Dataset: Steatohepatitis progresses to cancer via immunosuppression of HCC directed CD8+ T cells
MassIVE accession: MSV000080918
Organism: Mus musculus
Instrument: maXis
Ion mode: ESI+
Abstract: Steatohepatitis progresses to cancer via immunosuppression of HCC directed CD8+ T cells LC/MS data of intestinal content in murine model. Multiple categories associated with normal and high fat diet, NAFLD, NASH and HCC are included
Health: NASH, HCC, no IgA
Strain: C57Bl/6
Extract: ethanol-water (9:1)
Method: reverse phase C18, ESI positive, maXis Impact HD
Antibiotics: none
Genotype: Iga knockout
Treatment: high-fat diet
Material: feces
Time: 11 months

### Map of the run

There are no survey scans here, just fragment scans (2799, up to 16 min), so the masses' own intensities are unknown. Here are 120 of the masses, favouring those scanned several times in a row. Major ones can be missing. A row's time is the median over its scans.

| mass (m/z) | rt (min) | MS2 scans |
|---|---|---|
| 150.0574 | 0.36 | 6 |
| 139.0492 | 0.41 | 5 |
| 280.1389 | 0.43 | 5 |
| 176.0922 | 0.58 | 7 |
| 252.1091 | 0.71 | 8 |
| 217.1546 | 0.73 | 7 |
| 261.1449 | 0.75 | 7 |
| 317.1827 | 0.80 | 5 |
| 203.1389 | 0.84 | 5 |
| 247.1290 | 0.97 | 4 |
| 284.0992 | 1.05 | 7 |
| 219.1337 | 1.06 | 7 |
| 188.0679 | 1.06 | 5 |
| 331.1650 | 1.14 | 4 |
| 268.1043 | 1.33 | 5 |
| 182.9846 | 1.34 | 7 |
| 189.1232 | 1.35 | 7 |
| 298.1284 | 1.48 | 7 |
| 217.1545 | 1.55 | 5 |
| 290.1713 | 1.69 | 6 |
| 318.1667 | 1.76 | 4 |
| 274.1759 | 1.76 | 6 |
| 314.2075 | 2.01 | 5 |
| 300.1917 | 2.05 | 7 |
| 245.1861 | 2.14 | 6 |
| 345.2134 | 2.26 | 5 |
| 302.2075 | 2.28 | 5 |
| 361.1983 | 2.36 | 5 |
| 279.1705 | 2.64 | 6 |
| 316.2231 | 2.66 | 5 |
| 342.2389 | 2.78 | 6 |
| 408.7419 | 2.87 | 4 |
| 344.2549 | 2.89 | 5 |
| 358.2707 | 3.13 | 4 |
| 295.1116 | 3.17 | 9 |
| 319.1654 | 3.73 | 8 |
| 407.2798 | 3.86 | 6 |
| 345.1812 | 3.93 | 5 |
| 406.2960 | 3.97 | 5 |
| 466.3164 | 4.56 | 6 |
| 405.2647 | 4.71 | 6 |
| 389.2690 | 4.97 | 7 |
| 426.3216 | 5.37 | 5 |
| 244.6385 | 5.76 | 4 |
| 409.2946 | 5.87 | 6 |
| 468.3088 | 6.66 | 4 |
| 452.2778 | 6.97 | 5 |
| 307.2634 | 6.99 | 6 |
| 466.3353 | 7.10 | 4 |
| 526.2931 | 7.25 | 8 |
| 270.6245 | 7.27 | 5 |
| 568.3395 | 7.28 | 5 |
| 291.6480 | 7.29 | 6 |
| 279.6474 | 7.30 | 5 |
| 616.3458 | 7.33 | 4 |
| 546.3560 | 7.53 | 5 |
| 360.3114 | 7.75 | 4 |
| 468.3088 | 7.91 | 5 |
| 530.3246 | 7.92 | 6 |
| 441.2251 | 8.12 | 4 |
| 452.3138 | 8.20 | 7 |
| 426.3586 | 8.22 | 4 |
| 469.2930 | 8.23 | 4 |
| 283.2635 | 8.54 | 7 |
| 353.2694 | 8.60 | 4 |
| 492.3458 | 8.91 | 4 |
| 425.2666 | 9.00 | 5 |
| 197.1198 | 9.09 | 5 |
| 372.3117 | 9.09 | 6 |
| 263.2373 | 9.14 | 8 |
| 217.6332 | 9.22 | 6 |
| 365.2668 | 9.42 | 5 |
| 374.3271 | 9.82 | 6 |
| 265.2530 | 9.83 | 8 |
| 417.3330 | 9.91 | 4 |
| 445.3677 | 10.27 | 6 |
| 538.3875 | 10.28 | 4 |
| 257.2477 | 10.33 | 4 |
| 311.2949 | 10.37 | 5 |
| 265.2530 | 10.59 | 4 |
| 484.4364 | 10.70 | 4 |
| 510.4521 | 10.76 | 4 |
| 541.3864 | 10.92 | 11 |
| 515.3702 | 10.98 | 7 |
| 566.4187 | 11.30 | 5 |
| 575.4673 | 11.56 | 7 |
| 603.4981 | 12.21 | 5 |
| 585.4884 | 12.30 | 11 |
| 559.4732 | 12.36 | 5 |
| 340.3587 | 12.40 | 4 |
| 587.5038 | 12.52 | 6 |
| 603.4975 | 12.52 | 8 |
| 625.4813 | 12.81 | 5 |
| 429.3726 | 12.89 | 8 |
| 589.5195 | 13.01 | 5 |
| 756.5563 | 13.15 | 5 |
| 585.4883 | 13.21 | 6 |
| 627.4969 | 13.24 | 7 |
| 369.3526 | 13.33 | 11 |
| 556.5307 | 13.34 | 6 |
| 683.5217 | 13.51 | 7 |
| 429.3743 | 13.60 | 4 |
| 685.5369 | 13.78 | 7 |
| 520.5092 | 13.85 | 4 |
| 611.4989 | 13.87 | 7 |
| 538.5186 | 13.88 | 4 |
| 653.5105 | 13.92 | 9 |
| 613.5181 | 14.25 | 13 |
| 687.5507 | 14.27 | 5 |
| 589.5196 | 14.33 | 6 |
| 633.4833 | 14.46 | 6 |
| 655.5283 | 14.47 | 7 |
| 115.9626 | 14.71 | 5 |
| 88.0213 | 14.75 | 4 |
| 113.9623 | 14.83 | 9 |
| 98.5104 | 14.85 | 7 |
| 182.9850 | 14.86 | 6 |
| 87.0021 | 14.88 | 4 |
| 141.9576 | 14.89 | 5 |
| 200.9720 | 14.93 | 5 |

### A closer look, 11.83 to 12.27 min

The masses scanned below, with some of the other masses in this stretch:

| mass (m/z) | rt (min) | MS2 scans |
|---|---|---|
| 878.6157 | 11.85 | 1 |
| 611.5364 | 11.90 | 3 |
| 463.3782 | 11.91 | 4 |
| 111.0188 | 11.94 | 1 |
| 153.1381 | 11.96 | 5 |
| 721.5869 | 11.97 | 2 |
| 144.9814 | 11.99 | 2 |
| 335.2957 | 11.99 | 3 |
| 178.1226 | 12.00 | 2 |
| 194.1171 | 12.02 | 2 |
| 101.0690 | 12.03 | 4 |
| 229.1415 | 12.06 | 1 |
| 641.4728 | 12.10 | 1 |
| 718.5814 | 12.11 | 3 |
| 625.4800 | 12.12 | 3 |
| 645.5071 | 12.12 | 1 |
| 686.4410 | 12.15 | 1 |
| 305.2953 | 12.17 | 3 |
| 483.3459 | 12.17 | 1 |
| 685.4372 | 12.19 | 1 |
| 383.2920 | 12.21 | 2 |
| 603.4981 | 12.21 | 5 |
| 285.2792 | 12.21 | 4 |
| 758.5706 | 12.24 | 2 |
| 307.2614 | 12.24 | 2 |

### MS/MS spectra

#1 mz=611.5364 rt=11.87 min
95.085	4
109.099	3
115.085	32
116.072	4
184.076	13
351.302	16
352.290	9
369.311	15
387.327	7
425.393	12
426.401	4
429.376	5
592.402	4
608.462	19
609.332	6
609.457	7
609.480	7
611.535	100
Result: By mass alone: 95.085 C7H11+. Formula: undetermined. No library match.

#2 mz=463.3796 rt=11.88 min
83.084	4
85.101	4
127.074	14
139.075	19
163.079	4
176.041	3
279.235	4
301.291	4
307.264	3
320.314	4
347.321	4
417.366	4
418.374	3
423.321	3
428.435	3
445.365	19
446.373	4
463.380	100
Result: Tentative composition C29H51O4+.

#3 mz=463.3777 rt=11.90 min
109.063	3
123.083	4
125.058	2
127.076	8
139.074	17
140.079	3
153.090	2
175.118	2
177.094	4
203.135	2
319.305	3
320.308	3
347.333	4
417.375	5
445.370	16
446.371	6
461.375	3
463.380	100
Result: Formula: undetermined. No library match.

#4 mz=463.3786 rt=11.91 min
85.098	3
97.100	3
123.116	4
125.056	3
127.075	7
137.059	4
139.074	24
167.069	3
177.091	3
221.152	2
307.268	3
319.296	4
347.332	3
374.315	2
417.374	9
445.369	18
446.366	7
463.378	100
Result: Tentative composition C29H51O4+.

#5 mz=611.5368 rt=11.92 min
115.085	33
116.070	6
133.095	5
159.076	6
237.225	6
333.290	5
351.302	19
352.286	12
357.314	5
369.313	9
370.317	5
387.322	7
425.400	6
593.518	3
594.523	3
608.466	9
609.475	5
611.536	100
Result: Ion formula C36H71N2O5+; adduct and structure open. This scan alone may not settle the call.

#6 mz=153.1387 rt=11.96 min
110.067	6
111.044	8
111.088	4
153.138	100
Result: Tentative composition C9H17N2+.

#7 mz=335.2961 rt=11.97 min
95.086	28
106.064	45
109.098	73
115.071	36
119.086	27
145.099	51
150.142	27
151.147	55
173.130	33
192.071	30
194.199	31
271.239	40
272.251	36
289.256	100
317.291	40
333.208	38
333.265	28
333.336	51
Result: By mass alone: 119.086 C9H11+, 106.064 C7H8N+, 95.086 C7H11+. Formula: undetermined. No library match.

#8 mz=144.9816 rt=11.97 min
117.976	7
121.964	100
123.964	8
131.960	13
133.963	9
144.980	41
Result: Reads as inorganic or metal-containing ion. Estimated probability 0.80.

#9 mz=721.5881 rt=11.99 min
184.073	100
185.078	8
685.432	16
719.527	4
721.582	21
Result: Ion C39H82N2O7P+, likely [M+H]+ of C39H81N2O7P; structure open. This scan alone may not settle the call. Estimated probability 0.79.
Peaks: m/z 184.073 C5H15NO4P+; m/z 721.582 precursor

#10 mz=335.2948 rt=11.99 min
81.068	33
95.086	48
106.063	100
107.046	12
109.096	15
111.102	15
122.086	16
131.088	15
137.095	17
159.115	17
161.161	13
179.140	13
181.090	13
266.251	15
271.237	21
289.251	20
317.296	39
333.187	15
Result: Neutral losses: C2H6O to 289.251. By mass alone: 95.086 C7H11+. Formula: undetermined. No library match.

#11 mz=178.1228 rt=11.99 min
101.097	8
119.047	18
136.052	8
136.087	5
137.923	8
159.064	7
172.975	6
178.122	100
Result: Tentative composition C11H16NO+.

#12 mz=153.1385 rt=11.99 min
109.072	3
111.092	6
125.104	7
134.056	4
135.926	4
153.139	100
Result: Ion formula C9H17N2+; adduct and structure open.

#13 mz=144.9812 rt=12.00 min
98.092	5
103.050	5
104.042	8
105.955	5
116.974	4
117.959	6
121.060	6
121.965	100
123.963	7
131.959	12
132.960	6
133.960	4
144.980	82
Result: Reads as inorganic or metal-containing ion. Estimated probability 0.80.

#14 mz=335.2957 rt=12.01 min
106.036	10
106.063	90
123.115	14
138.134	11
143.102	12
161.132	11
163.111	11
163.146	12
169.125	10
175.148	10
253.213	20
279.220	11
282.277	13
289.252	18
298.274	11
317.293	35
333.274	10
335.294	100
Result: Tentative composition C22H39O2+. This scan alone may not settle the call. Some main peaks are unassigned, so the spectrum may be mixed.

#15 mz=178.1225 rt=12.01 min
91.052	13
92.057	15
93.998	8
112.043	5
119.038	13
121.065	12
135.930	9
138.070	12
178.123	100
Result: Tentative composition C11H16NO+.

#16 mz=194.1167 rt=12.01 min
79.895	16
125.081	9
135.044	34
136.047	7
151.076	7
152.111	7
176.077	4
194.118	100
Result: Ion formula C11H16NO2+; adduct and structure open. This scan alone may not settle the call.

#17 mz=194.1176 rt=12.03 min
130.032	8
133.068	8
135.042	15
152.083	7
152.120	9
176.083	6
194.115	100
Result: Ion formula C11H16NO2+; adduct and structure open.

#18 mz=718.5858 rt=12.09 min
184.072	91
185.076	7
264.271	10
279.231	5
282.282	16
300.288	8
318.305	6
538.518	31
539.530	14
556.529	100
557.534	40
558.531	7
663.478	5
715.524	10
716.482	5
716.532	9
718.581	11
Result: Neutral losses: C6H10O5 to 556.529, C6H12O6 to 538.518. Formula candidates: C39H81N3O6P+ 0.15. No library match.

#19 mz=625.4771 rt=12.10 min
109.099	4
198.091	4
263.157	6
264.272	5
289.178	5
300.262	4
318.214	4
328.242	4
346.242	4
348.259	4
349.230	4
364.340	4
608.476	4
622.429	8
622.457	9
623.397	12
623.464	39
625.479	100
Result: Tentative composition C38H66NaO5+. Another ion of the same compound would help confirm this.

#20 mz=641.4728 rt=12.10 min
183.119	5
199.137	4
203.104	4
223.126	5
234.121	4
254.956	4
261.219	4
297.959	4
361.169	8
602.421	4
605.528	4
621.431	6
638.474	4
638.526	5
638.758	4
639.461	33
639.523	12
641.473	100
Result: Formula: undetermined. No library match.

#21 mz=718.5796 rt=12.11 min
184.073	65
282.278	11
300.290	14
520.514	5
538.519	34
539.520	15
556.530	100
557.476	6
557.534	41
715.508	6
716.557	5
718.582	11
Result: Level 4: C40H79NO9 | [M+H]+.
Peaks: m/z 282.278 C18H36NO+; m/z 300.290 C18H38NO2+; m/z 538.519 C34H68NO3+; m/z 556.530 C34H70NO4+; m/z 557.476 C33H65O6+; m/z 718.582 precursor

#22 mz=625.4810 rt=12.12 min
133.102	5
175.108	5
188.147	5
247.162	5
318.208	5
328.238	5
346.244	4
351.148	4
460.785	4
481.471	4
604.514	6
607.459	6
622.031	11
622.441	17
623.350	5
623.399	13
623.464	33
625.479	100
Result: Tentative composition C40H65O5+. This scan alone may not settle the call.

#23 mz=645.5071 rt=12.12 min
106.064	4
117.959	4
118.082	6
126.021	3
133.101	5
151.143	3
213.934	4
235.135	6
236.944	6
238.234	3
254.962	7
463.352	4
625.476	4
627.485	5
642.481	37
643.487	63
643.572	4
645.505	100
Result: Tentative composition C40H69O6+. This scan alone may not settle the call.

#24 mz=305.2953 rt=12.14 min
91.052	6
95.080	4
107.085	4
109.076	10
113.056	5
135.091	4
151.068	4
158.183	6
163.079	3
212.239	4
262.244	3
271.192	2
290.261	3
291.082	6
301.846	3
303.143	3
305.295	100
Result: Tentative composition C20H37N2+.

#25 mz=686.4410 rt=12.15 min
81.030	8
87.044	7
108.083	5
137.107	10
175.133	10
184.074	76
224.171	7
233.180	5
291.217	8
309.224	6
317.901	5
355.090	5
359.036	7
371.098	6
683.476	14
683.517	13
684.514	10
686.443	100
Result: Tentative composition C36H65NO9P+. Estimated probability 0.58.
Peaks: m/z 87.044 C4H7O2+; m/z 184.074 C5H15NO4P+; m/z 291.217 C15H31O5+; m/z 686.443 precursor

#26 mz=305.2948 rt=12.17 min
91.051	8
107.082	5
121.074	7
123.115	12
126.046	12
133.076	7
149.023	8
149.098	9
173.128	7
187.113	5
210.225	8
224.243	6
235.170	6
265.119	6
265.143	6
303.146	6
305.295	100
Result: Tentative composition C20H37N2+. This scan alone may not settle the call.

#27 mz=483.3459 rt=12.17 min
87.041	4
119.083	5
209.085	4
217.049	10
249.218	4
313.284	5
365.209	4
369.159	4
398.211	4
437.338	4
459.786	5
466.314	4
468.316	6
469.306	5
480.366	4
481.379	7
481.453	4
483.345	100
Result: Tentative composition C31H47O4+. This scan alone may not settle the call.

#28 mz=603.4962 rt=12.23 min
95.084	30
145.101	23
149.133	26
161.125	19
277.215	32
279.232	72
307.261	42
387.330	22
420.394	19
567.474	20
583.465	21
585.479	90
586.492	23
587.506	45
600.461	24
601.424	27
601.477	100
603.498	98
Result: Ion formula C38H67O5+; adduct and structure open. This scan alone may not settle the call.

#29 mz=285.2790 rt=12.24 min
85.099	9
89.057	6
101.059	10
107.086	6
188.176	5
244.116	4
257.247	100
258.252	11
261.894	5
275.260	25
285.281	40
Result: Tentatively ethyl hexadecanoate, CCCCCCCCCCCCCCCC(=O)OCC or a related isomer (C18H36O2, [M+H]+). Estimated probability 0.69.
Peaks: m/z 101.059 C5H9O2+; m/z 107.086 C8H11+; m/z 257.247 C16H33O2+ loss of C2H4; m/z 285.281 precursor

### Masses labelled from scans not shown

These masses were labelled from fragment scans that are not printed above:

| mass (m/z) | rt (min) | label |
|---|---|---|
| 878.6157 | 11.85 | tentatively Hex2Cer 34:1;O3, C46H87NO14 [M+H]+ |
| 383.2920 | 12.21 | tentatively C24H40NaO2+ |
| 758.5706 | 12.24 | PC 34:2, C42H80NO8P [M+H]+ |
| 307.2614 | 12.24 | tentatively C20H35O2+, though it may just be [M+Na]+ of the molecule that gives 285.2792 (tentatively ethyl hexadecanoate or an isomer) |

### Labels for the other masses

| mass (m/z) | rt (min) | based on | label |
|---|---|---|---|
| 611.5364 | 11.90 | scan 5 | probably C36H71N2O5+ |
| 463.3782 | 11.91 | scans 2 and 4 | tentatively C29H51O4+ |
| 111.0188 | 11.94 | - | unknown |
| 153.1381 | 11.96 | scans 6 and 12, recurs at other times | tentatively C9H17N2+ (perhaps background, or a peak's tail) |
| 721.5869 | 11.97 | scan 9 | probably C39H81N2O7P [M+H]+ |
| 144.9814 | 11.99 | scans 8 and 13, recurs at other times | probably an inorganic or metal-containing ion (perhaps background, or a peak's tail) |
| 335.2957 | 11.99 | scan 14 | tentatively C22H39O2+ (the spectrum may be mixed) |
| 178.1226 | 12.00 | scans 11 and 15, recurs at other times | tentatively C11H16NO+ (perhaps background, or a peak's tail) |
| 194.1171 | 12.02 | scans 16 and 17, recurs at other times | probably C11H16NO2+ (perhaps background, or a peak's tail) |
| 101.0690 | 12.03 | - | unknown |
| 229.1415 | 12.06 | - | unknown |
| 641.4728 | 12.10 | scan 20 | unknown |
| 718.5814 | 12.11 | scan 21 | probably C40H79NO9 [M+H]+ |
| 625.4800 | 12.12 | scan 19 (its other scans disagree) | tentatively C38H66NaO5+ |
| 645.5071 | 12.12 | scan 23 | tentatively C40H69O6+ |
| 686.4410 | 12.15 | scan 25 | tentatively C36H65NO9P+ |
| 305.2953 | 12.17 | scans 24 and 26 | tentatively C20H37N2+ |
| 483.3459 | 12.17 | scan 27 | tentatively C31H47O4+ |
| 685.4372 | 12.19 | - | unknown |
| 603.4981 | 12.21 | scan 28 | probably C38H67O5+ |
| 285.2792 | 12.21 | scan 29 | tentatively ethyl hexadecanoate or an isomer, C18H36O2 [M+H]+ |